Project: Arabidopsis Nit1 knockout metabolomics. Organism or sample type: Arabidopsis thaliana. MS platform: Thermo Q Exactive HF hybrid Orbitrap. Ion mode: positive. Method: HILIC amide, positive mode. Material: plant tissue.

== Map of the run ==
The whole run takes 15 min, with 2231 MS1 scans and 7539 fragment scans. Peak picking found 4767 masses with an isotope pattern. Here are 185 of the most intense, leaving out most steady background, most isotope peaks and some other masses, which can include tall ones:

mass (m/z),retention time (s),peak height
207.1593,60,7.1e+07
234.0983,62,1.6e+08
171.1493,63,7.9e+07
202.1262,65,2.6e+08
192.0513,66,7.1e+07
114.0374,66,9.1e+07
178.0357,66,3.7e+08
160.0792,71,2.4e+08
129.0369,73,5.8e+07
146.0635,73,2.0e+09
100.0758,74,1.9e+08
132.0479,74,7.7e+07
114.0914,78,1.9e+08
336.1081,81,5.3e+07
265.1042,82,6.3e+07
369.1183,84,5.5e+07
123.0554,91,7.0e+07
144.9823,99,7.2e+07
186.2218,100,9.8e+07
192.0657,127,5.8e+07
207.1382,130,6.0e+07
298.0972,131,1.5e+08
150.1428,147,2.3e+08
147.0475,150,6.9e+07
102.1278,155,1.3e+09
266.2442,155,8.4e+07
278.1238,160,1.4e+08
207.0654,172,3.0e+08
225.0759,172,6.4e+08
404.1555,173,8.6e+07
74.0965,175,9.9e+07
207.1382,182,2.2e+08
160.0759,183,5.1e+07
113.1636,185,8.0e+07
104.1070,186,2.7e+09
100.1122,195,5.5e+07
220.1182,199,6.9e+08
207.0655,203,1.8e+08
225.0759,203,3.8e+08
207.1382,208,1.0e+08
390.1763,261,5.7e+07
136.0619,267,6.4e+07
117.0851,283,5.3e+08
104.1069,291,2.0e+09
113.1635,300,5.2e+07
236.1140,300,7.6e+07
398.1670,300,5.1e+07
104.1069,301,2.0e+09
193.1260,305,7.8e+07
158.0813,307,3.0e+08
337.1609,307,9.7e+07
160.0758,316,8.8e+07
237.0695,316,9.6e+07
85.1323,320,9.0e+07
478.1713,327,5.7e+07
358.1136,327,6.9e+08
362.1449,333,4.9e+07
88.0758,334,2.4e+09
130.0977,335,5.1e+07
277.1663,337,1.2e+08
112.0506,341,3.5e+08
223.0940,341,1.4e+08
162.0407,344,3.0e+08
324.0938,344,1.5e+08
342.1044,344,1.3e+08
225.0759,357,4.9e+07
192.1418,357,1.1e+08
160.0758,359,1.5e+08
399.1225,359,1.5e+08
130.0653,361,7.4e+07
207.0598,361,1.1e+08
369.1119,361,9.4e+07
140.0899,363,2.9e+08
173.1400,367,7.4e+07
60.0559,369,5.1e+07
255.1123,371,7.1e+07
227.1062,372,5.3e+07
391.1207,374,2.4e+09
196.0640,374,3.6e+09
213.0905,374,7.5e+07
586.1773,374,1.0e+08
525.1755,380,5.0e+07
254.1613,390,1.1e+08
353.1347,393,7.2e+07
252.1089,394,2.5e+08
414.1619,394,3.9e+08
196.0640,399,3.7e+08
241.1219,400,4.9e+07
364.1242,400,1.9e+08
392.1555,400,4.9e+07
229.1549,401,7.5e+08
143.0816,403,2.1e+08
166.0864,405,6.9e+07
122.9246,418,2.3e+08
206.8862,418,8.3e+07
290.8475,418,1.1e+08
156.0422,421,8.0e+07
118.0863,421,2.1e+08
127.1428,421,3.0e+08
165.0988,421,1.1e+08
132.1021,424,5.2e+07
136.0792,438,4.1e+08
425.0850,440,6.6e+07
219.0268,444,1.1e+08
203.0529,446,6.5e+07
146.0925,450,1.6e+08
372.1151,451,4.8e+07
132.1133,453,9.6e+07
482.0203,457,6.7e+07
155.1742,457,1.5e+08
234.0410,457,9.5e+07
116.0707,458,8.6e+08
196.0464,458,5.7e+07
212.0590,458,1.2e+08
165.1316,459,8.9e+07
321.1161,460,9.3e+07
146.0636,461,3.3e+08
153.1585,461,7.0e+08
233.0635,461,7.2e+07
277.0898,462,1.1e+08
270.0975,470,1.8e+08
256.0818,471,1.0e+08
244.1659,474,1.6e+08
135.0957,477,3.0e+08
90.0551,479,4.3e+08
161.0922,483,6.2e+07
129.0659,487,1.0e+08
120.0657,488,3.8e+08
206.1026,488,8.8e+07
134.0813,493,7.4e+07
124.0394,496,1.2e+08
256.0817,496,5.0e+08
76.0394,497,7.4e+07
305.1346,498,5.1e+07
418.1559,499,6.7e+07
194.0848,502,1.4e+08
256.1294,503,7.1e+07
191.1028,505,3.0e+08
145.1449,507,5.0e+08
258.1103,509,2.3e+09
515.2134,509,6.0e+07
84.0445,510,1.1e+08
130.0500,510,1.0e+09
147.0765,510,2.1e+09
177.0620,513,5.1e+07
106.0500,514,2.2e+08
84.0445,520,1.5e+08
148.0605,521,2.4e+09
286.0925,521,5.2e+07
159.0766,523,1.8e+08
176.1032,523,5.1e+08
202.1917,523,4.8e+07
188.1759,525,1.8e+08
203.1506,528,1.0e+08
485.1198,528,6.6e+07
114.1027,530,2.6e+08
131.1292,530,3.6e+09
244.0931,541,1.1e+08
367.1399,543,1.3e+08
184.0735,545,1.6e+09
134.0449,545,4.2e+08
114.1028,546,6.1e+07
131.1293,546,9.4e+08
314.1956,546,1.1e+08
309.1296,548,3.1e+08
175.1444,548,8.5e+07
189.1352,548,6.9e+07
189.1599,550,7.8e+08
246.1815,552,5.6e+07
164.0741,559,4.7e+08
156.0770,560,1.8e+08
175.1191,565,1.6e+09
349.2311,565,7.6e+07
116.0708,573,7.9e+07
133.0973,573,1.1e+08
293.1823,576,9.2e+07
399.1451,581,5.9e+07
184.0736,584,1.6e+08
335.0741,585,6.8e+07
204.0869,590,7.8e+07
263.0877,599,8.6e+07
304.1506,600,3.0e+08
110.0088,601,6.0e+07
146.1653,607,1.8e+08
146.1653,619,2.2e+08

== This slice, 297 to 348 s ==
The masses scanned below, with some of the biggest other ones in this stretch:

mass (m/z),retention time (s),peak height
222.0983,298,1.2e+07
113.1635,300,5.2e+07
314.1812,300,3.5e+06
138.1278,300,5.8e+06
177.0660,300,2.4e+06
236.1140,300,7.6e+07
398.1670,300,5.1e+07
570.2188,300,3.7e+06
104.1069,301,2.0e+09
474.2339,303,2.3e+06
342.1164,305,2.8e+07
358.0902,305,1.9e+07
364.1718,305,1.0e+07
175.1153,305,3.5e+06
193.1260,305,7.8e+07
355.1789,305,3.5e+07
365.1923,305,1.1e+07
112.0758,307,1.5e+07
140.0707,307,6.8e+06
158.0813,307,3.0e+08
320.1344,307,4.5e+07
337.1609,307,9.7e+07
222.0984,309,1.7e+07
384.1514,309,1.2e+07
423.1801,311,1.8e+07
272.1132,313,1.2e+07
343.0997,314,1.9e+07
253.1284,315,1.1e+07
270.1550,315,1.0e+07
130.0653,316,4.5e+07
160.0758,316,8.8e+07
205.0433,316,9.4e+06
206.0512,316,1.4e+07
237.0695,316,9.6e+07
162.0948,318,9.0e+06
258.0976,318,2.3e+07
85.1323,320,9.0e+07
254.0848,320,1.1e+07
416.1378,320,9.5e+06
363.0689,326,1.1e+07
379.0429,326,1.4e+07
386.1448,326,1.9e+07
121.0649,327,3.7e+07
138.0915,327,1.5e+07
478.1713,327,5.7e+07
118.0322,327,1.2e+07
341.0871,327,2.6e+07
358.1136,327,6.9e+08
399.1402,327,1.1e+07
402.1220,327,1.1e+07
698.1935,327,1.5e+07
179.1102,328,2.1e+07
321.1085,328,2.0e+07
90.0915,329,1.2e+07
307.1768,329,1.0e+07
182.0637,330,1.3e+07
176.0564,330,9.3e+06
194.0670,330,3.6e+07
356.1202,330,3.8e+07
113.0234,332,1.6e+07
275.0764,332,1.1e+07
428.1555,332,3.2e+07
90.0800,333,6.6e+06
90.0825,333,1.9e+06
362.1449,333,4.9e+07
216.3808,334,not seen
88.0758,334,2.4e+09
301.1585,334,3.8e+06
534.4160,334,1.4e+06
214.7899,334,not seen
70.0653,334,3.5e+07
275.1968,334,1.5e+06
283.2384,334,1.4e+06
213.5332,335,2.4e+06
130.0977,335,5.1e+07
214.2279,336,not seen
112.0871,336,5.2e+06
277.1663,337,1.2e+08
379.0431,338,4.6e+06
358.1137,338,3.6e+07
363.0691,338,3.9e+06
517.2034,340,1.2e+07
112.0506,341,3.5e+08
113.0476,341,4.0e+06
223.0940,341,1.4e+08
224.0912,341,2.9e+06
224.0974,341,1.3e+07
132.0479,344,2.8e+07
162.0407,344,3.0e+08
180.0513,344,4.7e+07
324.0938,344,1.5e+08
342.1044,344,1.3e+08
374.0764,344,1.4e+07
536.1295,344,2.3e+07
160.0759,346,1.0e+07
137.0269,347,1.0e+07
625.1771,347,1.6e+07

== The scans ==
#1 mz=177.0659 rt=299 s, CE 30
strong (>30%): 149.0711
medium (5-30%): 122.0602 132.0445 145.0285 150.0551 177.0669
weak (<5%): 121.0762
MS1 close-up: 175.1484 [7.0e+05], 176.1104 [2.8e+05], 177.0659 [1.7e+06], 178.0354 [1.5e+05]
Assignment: C9H9N2O2+; most likely C9H8N2O2 as [M+H]+. No structure assigned. Confidence 0.93. Class: Indoles and derivatives.
Structure candidates for C9H8N2O2 [M+H]+, most likely first:
- N-(5-hydroxy-1H-indol-3-yl)formamide, O=CNc1c[nH]c2ccc(O)cc12, p=48%
- N-(4-hydroxy-1H-indol-3-yl)formamide, O=CNc1c[nH]c2cccc(O)c12, p=4%
- not listed, p=48%
Annotated peaks:
- 177.0669 = C9H9N2O2+ precursor
- 150.0551 = C8H8NO2+ loss of HCN
- 149.0711 = C8H9N2O+ loss of CO
- 132.0445 = C8H6NO+ loss of CH3NO
- 122.0602 = C7H8NO+ loss of C2HNO

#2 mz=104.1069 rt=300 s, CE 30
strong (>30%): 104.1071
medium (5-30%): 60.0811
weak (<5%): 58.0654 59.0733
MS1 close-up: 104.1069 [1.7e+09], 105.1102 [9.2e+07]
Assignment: Choline, C[N+](C)(C)CCO; C5H14NO, [M]+. No standard was run. Confidence 0.93. Class: Organonitrogen compounds.
Structure candidates for C5H14NO [M]+, most likely first:
- Choline, C[N+](C)(C)CCO, p=93%
- not listed, p=7%
Annotated peaks:
- 104.1071 = C5H14NO+ precursor
- 60.0811 = C3H10N+ protonated trimethylamine
- 58.0654 = C3H8N+ dimethyliminium

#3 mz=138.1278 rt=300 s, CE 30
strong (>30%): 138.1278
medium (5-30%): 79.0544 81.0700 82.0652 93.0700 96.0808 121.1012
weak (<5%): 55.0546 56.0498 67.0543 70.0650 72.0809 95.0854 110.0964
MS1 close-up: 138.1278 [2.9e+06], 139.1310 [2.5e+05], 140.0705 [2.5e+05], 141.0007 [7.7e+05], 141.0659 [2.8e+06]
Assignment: Ion formula C9H16N+; adduct and structure open. Confidence 0.98.
Annotated peaks:
- 138.1278 = C9H16N+ precursor
- 121.1012 = C9H13+ loss of NH3
- 110.0964 = C7H12N+ loss of C2H4
- 96.0808 = C6H10N+ loss of C3H6
- 95.0854 = C7H11+ loss of C2H5N
- 93.0700 = C7H9+ loss of C2H7N
- 82.0652 = C5H8N+ loss of C4H8
- 81.0700 = C6H9+ loss of C3H7N
- 79.0544 = C6H7+ loss of C3H9N
- 72.0809 = C4H10N+ loss of C5H6
- 70.0650 = C4H8N+ loss of C5H8
- 67.0543 = C5H7+ loss of C4H9N
- 56.0498 = C3H6N+ loss of C6H10
- 55.0546 = C4H7+ loss of C5H9N

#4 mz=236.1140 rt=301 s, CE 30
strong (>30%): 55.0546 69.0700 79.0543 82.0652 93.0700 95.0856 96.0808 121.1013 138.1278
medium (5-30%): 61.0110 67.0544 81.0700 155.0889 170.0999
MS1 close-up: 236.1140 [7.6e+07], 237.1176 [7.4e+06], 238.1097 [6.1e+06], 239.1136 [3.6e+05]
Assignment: Tentative composition C10H22NOS2+. Confidence 0.58.
Annotated peaks:
- 170.0999 = C9H16NS+
- 155.0889 = C9H15S+
- 138.1278 = C9H16N+
- 121.1013 = C9H13+
- 96.0808 = C6H10N+
- 95.0856 = C7H11+
- 93.0700 = C7H9+
- 82.0652 = C5H8N+
- 81.0700 = C6H9+
- 79.0543 = C6H7+
- 69.0700 = C5H9+ loss of C5H13NOS2
- 67.0544 = C5H7+
- 61.0110 = C2H5S+ loss of C8H17NOS
- 55.0546 = C4H7+ loss of C6H15NOS2

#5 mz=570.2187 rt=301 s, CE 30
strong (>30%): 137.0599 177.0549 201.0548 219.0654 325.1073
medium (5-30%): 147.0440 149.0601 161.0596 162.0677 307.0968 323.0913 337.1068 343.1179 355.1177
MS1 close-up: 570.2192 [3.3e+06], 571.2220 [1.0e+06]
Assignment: C26H36NO13+; most likely C26H32O13 as [M+NH4]+. No structure assigned. Confidence 0.99.
Structure candidates for C26H32O13 [M+NH4]+, most likely first:
- COc1cc(C=CC(=O)O)ccc1OC(CO)C(O)c1ccc(OC2OC(CO)C(O)C(O)C2O)c(OC)c1, p=8%
- COc1cc(C(OC2OC(CO)C(O)C(O)C2O)C(CO)Oc2ccc(C=CC(=O)O)cc2OC)ccc1O (in silico), p=5%
- not listed, p=87%
Annotated peaks:
- 343.1179 = C19H19O6+
- 307.0968 = C19H15O4+
- 219.0654 = C12H11O4+
- 201.0548 = C12H9O3+
- 177.0549 = C10H9O3+
- 162.0677 = C10H10O2+•
- 161.0596 = C10H9O2+
- 149.0601 = C9H9O2+
- 147.0440 = C9H7O2+
- 137.0599 = C8H9O2+

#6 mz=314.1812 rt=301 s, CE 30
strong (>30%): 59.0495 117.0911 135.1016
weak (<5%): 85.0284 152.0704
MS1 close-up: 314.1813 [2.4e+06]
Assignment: C12H28NO8+; most likely C12H24O8 as [M+NH4]+. No structure assigned. Confidence 0.99. Class: Organooxygen compounds.
Annotated peaks:
- 135.1016 = C6H15O3+ loss of C6H13NO5
- 117.0911 = C6H13O2+ loss of C6H15NO6
- 85.0284 = C4H5O2+
- 59.0495 = C3H7O+

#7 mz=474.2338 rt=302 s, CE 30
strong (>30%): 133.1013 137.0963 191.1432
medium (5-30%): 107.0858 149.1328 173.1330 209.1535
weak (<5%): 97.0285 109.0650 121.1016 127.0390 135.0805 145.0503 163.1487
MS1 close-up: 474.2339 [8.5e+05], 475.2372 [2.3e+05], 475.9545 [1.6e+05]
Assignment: C22H36NO10+; most likely C22H32O10 as [M+NH4]+. No structure assigned. Confidence 0.99. Class: Fatty Acyls.
Structure candidates for C22H32O10 [M+NH4]+, most likely first:
- CC1=CC(=O)CC(C)(C)C1C=CC(C)OC1OC(COC(=O)CC(=O)O)C(O)C(O)C1O (in silico), p=18%
- not listed, p=82%
Annotated peaks:
- 209.1535 = C13H21O2+
- 191.1432 = C13H19O+
- 173.1330 = C13H17+
- 163.1487 = C12H19+
- 149.1328 = C11H17+
- 137.0963 = C9H13O+
- 135.0805 = C9H11O+
- 133.1013 = C10H13+
- 121.1016 = C9H13+
- 107.0858 = C8H11+

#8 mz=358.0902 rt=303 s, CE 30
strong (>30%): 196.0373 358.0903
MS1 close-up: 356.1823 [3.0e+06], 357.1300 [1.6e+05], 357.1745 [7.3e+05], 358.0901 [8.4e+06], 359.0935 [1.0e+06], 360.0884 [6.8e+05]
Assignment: C13H21KNO8+; most likely C13H21NO8 as [M+K]+. No structure assigned. Confidence 0.93. Class: Carboxylic acids and derivatives. Another ion of the same compound would help confirm this.
Annotated peaks:
- 358.0903 = C13H21KNO8+ precursor
- 196.0373 = C7H11KNO3+ loss of C6H10O5

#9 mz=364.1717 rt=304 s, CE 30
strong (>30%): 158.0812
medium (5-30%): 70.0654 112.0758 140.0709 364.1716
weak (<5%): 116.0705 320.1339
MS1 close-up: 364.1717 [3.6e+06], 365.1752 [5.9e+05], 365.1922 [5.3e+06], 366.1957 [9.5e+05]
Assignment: Formula C14H25N3O8 ([M+H]+), rings plus double bonds: 4. No structure assigned.
Annotated peaks:
- 364.1716 = C14H26N3O8+ precursor
- 158.0812 = C7H12NO3+
- 140.0709 = C7H10NO2+
- 112.0758 = C6H10NO+
- 70.0654 = C4H8N+

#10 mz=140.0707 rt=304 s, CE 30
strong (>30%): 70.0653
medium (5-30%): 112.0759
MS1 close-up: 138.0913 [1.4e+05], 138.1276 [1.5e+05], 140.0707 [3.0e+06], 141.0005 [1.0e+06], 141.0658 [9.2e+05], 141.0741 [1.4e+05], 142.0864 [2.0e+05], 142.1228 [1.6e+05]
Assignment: Ion formula C7H10NO2+; adduct and structure open. Confidence 1.00. Class: Carboxylic acids and derivatives. May be an in-source fragment.
Annotated peaks:
- 112.0759 = C6H10NO+ loss of CO
- 70.0653 = C4H8N+ loss of C3H2O2

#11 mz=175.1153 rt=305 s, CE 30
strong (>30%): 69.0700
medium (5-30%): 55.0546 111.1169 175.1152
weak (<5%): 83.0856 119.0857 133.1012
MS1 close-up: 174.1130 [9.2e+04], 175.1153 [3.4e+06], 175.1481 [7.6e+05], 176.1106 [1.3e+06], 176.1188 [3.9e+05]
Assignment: Ion formula C9H19OS+; adduct and structure open. Confidence 1.00.
Structure candidates for C9H18OS [M+H]+, most likely first:
- C=CCCCCCC[S+](C)[O-] (in silico), p=19%
- 2-methylsulfinylethylcyclohexane, CS(=O)CCC1CCCCC1, p=3%
- not listed, p=78%
Annotated peaks:
- 175.1152 = C9H19OS+ precursor
- 111.1169 = C8H15+ loss of CH4OS
- 69.0700 = C5H9+ loss of C4H10OS
- 55.0546 = C4H7+ loss of C5H12OS

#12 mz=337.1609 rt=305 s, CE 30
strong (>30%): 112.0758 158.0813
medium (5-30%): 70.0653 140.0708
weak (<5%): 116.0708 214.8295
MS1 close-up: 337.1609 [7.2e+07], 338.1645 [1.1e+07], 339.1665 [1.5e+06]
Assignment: C13H25N2O8+; most likely C13H21NO8 as [M+NH4]+. No structure assigned. Confidence 0.89. Class: Carboxylic acids and derivatives.
Structure candidates for C13H21NO8 [M+NH4]+, most likely first:
- CC(=O)N1CCCC1C(=O)OC1OC(CO)C(O)C(O)C1O (in silico), p=16%
- not listed, p=84%
Annotated peaks:
- 158.0813 = C7H12NO3+ loss of C6H13NO5
- 140.0708 = C7H10NO2+ loss of C6H15NO6
- 112.0758 = C6H10NO+
- 70.0653 = C4H8N+

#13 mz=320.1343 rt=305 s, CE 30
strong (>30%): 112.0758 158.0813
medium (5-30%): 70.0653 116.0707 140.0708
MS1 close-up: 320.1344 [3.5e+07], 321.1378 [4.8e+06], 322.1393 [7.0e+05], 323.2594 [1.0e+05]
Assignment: Elutes with scan 12, and together they fit one molecule, C13H21NO8, as [M+NH4]+ there and [M+H]+ here. That would make the ion C13H22NO8+.
Annotated peaks:
- 158.0813 = C7H12NO3+ loss of C6H10O5
- 140.0708 = C7H10NO2+ loss of C6H12O6
- 116.0707 = C5H10NO2+
- 112.0758 = C6H10NO+
- 70.0653 = C4H8N+

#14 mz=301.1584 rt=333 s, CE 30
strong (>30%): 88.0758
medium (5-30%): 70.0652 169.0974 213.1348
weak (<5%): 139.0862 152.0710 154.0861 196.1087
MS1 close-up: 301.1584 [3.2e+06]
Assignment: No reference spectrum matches. Tentative formulas, best first: C14H25N2O3S+, score 0.85. Top candidate: [M+H]+ of C14H24N2O3S. If C14H25N2O3S+: assigned product ions: 169.0974 C8H13N2O2+, 152.0710 C8H10NO2+, 88.0758 C4H10NO+, 70.0652 C4H8N+.

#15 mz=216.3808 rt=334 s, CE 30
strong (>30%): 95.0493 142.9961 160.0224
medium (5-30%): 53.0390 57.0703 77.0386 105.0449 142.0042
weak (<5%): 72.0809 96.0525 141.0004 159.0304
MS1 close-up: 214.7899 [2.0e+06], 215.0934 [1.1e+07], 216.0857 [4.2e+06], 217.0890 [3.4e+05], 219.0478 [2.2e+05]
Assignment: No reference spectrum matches. Formula: undetermined.

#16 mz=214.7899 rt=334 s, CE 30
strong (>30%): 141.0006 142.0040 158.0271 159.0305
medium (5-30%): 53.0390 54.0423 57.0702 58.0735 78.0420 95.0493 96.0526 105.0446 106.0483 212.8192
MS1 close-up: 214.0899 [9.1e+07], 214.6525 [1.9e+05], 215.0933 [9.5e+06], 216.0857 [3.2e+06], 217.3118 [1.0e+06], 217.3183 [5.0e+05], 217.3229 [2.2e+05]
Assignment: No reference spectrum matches. Formula: undetermined.

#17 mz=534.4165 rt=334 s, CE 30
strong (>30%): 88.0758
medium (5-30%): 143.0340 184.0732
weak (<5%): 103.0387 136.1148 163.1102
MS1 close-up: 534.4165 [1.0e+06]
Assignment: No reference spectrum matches. Tentative formulas, best first: C32H56NO5+, score 0.72. If C32H56NO5+: fragments: 143.0340 C6H7O4+, 103.0387 C4H7O3+, 88.0758 C4H10NO+.

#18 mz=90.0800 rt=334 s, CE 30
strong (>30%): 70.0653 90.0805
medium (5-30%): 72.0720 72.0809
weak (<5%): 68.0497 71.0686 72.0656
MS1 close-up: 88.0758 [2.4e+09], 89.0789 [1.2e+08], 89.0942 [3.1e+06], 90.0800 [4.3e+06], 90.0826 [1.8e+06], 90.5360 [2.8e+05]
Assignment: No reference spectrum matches. Formula: undetermined.

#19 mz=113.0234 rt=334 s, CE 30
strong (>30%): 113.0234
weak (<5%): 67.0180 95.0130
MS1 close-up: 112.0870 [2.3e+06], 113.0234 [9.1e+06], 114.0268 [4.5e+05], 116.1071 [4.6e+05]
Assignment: C5H5O3+; most likely C5H4O3 as [M+H]+. No structure assigned. Confidence 0.96.
Structure candidates for C5H4O3 [M+H]+, most likely first:
- 3-Hydroxy-4H-pyran-4-one, O=c1ccocc1O, p=9%
- 3-hydroxy-2H-pyran-2-one, O=c1occcc1O, p=4%
- 5-hydroxypyran-2-one, O=c1ccc(O)co1, p=4%
- not listed, p=83%
Annotated peaks:
- 113.0234 = C5H5O3+ precursor
- 95.0130 = C5H3O2+ loss of H2O
- 67.0180 = C4H3O+ loss of CH2O2

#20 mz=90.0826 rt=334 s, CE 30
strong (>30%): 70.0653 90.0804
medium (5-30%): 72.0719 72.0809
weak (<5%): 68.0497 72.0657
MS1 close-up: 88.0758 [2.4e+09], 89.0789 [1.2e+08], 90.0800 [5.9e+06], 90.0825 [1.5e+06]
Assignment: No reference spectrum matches. Formula: undetermined. Losses from the precursor: H2O to 72.0719.

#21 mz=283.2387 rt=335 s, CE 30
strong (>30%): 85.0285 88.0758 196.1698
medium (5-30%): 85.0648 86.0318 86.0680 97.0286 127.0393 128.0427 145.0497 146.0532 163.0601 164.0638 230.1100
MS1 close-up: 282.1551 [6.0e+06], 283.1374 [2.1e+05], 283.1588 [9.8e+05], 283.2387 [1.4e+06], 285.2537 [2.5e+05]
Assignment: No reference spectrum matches. Tentative formulas, best first: C16H31N2O2+, score 0.12. By mass alone: 97.0286 C5H5O2+, 88.0758 C4H10NO+, 85.0648 C5H9O+, 85.0285 C4H5O2+.

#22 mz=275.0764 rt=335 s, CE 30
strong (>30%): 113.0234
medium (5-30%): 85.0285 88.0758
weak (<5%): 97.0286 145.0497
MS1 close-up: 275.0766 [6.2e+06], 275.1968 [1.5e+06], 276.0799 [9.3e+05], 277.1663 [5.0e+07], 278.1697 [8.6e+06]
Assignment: [M+H]+ of C11H14O8; a weak lead is Erigeroside, O=c1ccocc1OC1OC(CO)C(O)C(O)C1O or something close to it. Confidence 0.54. Class: Organooxygen compounds.
Annotated peaks:
- 113.0234 = C5H5O3+ loss of C6H10O5
- 85.0285 = C4H5O2+ loss of C7H10O6

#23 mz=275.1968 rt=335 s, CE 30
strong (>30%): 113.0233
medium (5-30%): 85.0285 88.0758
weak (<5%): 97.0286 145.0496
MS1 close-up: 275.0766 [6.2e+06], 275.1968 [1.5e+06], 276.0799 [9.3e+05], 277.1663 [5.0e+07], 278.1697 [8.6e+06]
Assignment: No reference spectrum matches. Tentative formulas, best first: C13H27N2O4+, score 0.89. Top candidate: [M+H]+ of C13H26N2O4. If C13H27N2O4+: fragment formulas: 113.0233 C5H5O3+, 88.0758 C4H10NO+, 85.0285 C4H5O2+. The spectrum may be mixed.

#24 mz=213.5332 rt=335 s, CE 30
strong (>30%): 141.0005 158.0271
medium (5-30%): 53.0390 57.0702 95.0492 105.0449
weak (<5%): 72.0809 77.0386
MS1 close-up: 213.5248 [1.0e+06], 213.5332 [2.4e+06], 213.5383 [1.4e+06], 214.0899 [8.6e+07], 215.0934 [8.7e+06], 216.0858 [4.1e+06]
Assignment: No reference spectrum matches. Formula: undetermined. The spectrum may be mixed.

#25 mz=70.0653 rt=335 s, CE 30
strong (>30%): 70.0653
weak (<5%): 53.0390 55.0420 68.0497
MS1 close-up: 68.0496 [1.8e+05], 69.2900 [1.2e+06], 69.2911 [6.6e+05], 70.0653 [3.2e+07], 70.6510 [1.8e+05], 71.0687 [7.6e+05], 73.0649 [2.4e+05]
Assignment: Ion formula C4H8N+; adduct and structure open.

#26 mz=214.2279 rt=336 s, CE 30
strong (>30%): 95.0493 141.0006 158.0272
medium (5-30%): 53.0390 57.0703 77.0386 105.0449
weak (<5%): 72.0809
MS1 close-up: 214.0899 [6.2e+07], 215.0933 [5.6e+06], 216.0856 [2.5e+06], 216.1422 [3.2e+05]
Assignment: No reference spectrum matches. Formula: undetermined. By mass alone: 57.0703 C4H9+.

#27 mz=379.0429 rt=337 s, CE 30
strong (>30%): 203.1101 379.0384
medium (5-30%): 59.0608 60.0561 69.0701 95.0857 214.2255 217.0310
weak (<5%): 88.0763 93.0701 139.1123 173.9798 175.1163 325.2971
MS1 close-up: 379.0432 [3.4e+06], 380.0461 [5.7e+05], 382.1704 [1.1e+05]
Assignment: Ion formula C15H16KO9+; adduct and structure open. Another ion of the same compound would help confirm this. Much of the strong signal is not assigned to this ion.

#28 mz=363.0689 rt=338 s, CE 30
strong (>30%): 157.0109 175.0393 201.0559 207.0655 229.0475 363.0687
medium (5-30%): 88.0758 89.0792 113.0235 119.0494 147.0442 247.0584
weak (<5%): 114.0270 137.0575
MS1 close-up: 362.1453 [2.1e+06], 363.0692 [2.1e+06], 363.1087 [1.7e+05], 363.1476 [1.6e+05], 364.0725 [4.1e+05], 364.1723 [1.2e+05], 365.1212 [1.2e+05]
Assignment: Appears at about the same time as scan 27, and together they fit one molecule, C15H16O9, as [M+K]+ there and [M+Na]+ here. [M+Na]+ of C15H16O9, probably Sinapoyl malate, COc1cc(C=CC(=O)OC(CC(=O)O)C(=O)O)cc(OC)c1O. Confidence 0.81. Class: Cinnamic acids and derivatives.
Structure candidates for C15H16O9 [M+Na]+, most likely first:
- Sinapoyl malate, COc1cc(C=CC(=O)OC(CC(=O)O)C(=O)O)cc(OC)c1O, p=81%
- not listed, p=19%
Annotated peaks:
- 363.0687 = C15H16NaO9+ precursor
- 247.0584 = C11H12NaO5+ loss of C4H4O4
- 229.0475 = C11H10NaO4+ loss of C4H6O5
- 207.0655 = C11H11O4+ (*C(=O)C=Cc1cc(OC)c(O)c(OC)c1)
- 175.0393 = C10H7O3+ loss of C5H9NaO6
- 157.0109 = C4H6NaO5+
- 147.0442 = C9H7O2+ coumaroyl acylium
- 119.0494 = C8H7O+
- 113.0235 = C5H5O3+

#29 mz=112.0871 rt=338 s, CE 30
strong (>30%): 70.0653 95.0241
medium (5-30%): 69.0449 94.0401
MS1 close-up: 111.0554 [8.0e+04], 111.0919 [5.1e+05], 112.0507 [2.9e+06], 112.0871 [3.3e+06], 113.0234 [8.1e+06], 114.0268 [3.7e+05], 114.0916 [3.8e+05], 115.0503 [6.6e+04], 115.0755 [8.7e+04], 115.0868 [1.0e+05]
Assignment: C5H10N3+; most likely C5H9N3 as [M+H]+. No structure assigned. Confidence 0.85.
Structure candidates for C5H9N3 [M+H]+, most likely first:
- 2,5-dihydropyrrole-1-carboximidamide, N=C(N)N1CC=CC1, p=9%
- 6-methyl-4,5-dihydropyrimidin-2-amine, CC1=NC(N)=NCC1, p=7%
- not listed, p=84%
Annotated peaks:
- 70.0653 = C4H8N+ loss of CH2N2
- 69.0449 = C3H5N2+ loss of C2H5N

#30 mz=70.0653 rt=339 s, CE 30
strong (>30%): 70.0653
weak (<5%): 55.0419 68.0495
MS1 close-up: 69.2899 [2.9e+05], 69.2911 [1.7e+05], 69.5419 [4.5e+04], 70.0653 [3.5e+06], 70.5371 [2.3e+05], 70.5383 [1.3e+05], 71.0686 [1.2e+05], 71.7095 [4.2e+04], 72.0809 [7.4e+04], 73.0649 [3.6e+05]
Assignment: Ion formula C4H8N+; adduct and structure open.

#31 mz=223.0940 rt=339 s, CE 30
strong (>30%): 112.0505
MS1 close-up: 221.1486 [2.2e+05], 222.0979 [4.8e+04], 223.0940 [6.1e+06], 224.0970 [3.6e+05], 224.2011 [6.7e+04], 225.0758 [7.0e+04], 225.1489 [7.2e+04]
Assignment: Ion formula C8H11N6O2+; adduct and structure open. A better scan would help confirm this. Confidence 0.96.
Annotated peaks:
- 112.0505 = C4H6N3O+ loss of C4H5N3O

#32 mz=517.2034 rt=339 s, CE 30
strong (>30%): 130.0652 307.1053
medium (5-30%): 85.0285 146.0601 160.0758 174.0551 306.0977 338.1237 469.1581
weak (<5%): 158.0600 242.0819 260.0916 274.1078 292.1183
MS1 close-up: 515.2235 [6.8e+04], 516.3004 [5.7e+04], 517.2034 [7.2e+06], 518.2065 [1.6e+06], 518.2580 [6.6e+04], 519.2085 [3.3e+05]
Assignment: [M+NH4]+ of C22H29NO12; a weak lead is O=C(O)Cc1cn(C2OC(CO)C(O)C(O)C2OC2OC(CO)C(O)C(O)C2O)c2ccccc12 or something close to it. Confidence 0.68.
Annotated peaks:
- 338.1237 = C16H20NO7+ loss of C6H13NO5
- 307.1053 = C15H17NO6+•
- 306.0977 = C15H16NO6+
- 174.0551 = C10H8NO2+
- 160.0758 = C10H10NO+
- 146.0601 = C9H8NO+
- 130.0652 = C9H8N+
- 85.0285 = C4H5O2+

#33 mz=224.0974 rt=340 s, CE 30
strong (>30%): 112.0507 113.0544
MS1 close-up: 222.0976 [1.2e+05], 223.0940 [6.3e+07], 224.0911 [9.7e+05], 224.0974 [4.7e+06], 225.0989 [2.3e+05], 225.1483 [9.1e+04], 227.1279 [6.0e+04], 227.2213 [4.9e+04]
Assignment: Ion formula C8H11N6O2+; adduct and structure open. What was isolated is the M+1 isotope of that ion. Confidence 0.96.

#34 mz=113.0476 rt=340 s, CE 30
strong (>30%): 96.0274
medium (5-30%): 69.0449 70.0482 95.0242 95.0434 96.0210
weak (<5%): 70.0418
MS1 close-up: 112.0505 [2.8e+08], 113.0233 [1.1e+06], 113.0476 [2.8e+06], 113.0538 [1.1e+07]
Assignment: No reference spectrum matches. Formula: undetermined. By mass alone: 69.0449 C3H5N2+. The spectrum may be mixed.

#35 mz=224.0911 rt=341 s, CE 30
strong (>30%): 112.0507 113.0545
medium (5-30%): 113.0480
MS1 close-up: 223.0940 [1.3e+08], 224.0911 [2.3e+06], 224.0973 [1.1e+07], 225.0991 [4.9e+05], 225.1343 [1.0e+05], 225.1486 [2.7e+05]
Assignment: Tentative composition C11H14NO4+. Another ion of the same compound would help confirm this. The spectrum may be mixed.

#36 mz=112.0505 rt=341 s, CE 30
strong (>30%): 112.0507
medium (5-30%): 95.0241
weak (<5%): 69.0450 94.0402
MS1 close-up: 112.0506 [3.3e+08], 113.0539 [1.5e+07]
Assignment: [M+H]+ of C4H5N3O, probably Cytosine, N=c1ccnc(O)[nH]1. Confidence 0.90. Class: Diazines.
Structure candidates for C4H5N3O [M+H]+, most likely first:
- Cytosine, N=c1ccnc(O)[nH]1, p=90%
- not listed, p=10%
Annotated peaks:
- 112.0507 = C4H6N3O+ precursor
- 95.0241 = C4H3N2O+ loss of NH3
- 94.0402 = C4H4N3+ loss of H2O
- 69.0450 = C3H5N2+ loss of HNCO

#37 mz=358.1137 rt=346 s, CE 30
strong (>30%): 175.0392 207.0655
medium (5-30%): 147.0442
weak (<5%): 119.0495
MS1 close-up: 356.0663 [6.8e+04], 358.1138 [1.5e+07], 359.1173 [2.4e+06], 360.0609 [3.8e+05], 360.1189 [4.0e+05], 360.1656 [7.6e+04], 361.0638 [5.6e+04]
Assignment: Elutes with scan 28, and together they fit one molecule, C15H16O9, as [M+Na]+ there and [M+NH4]+ here. Tentatively Sinapoyl malate, COc1cc(C=CC(=O)OC(CC(=O)O)C(=O)O)cc(OC)c1O (C15H16O9, [M+NH4]+). Confidence 0.55. Class: Cinnamic acids and derivatives.
Structure candidates for C15H16O9 [M+NH4]+, most likely first:
- Sinapoyl malate, COc1cc(C=CC(=O)OC(CC(=O)O)C(=O)O)cc(OC)c1O, p=55%
- not listed, p=45%
Annotated peaks:
- 207.0655 = C11H11O4+ loss of C4H9NO5
- 175.0392 = C10H7O3+ loss of C5H13NO6
- 147.0442 = C9H7O2+
- 119.0495 = C8H7O+

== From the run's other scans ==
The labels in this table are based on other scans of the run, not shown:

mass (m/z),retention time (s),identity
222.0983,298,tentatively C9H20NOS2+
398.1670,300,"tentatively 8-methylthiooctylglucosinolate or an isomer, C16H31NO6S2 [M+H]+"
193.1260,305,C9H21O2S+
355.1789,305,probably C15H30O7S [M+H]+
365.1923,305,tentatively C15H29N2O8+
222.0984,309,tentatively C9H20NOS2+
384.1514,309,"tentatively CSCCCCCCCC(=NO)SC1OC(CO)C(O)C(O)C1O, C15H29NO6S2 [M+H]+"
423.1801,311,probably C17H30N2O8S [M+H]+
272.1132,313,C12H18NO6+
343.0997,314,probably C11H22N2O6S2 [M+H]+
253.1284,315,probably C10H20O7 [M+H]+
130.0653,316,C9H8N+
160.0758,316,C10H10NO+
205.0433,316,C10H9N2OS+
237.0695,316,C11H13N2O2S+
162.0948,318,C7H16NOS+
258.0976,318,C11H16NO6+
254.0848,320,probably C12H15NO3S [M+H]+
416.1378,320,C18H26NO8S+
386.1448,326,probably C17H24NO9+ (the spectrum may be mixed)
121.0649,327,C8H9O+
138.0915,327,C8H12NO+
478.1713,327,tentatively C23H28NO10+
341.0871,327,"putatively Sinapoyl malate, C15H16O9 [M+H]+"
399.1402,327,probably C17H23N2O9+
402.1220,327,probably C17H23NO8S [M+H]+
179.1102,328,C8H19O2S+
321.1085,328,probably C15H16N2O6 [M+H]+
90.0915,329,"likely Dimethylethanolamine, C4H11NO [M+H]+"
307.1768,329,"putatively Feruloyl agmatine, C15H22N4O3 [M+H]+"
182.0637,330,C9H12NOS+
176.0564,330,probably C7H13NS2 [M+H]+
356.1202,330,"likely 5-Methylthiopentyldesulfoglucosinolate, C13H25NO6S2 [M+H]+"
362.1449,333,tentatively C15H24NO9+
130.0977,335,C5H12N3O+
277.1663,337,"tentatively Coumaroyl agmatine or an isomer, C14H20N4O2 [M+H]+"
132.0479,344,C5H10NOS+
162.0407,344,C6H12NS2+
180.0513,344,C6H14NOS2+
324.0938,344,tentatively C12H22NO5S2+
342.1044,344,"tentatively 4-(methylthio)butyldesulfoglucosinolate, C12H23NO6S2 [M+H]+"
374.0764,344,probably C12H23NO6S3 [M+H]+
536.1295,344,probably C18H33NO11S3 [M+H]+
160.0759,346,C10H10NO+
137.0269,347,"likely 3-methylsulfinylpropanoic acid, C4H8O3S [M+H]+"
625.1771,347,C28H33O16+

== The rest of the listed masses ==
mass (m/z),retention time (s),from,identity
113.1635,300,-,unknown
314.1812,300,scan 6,probably C12H24O8 [M+NH4]+
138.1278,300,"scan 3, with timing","C9H16N+, probably an in-source fragment of the molecule that gives 236.1140 (tentatively C10H22NOS2+)"
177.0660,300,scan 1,probably C9H8N2O2 [M+H]+
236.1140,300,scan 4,tentatively C10H22NOS2+
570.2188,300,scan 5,probably C26H32O13 [M+NH4]+
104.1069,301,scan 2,"Choline, C5H14NO [M]+"
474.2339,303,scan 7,probably C22H32O10 [M+NH4]+
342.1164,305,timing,probably [M+Na]+ of the molecule that gives 358.0902 (C13H21NO8)
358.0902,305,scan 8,probably C13H21NO8 [M+K]+
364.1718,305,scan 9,probably C14H25N3O8 [M+H]+
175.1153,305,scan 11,C9H19OS+
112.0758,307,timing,probably an in-source fragment of the molecule that gives 337.1609 (C13H21NO8)
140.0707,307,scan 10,C7H10NO2+
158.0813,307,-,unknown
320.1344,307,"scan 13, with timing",probably [M+H]+ of the molecule that gives 337.1609 (C13H21NO8)
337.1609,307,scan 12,probably C13H21NO8 [M+NH4]+
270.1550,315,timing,probably [M+NH4]+ of the molecule that gives 253.1284 (C10H20O7)
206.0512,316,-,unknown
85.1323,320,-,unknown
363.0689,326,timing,probably [M+Na]+ of the molecule that gives 341.0871 (putatively Sinapoyl malate)
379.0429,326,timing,probably [M+K]+ of the molecule that gives 341.0871 (putatively Sinapoyl malate)
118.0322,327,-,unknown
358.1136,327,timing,probably [M+NH4]+ of the molecule that gives 341.0871 (putatively Sinapoyl malate)
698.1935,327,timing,probably [2M+NH4]+ of the molecule that gives 341.0871 (putatively Sinapoyl malate)
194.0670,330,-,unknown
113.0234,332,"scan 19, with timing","C5H5O3+, probably an in-source fragment of the molecule that gives 275.0764 (tentatively Erigeroside or an isomer)"
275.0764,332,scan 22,"tentatively Erigeroside or an isomer, C11H14O8 [M+H]+"
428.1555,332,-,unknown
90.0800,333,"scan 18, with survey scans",probably an isotope peak of 88.0758
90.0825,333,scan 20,unknown
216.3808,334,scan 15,unknown
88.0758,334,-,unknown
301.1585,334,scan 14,unknown
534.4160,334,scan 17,unknown
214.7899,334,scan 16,unknown
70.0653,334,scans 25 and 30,probably C4H8N+
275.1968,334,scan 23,unknown
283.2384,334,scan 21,unknown
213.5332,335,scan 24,unknown
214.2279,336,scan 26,unknown
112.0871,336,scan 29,probably C5H9N3 [M+H]+
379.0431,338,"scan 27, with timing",probably [M+K]+ of the molecule that gives 363.0691 (likely Sinapoyl malate)
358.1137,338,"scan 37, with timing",probably [M+NH4]+ of the molecule that gives 363.0691 (likely Sinapoyl malate)
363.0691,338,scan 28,"likely Sinapoyl malate, C15H16O9 [M+Na]+"
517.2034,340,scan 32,"tentatively O=C(O)Cc1cn(C2OC(CO)C(O)C(O)C2OC2OC(CO)C(O)C(O)C2O)c2ccccc12 or an isomer, C22H29NO12 [M+NH4]+"
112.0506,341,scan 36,"likely Cytosine, C4H5N3O [M+H]+"
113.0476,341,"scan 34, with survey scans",probably an isotope peak of 112.0506
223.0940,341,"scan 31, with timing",probably [2M+H]+ of the molecule that gives 112.0506 (likely Cytosine)
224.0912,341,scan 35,tentatively C11H14NO4+ (the spectrum may be mixed)
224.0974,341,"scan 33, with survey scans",probably an isotope peak of 223.0940

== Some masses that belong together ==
- At 305 s, 2 masses probably come from one molecule, C13H21NO8: 358.0902 [M+K]+ and 342.1164 [M+Na]+.
- At 307 s, 3 masses probably come from one molecule, C13H21NO8: 337.1609 [M+NH4]+, 320.1344 [M+H]+ and 112.0758 fragment.
- At 315 s, 2 masses probably come from one molecule, C10H20O7: 253.1284 [M+H]+ and 270.1550 [M+NH4]+.
- At 327 s, 5 masses probably come from one molecule, putatively Sinapoyl malate (C15H16O9): 341.0871 [M+H]+, 363.0689 [M+Na]+, 358.1136 [M+NH4]+, 379.0429 [M+K]+ and 698.1935 [2M+NH4]+.
- At 332 s, 2 masses probably come from one molecule, tentatively Erigeroside or an isomer (C11H14O8): 275.0764 [M+H]+ and 113.0234 fragment.
- At 338 s, 3 masses probably come from one molecule, likely Sinapoyl malate (C15H16O9): 363.0691 [M+Na]+, 358.1137 [M+NH4]+ and 379.0431 [M+K]+.
- At 341 s, 2 masses probably come from one molecule, likely Cytosine (C4H5N3O): 112.0506 [M+H]+ and 223.0940 [2M+H]+.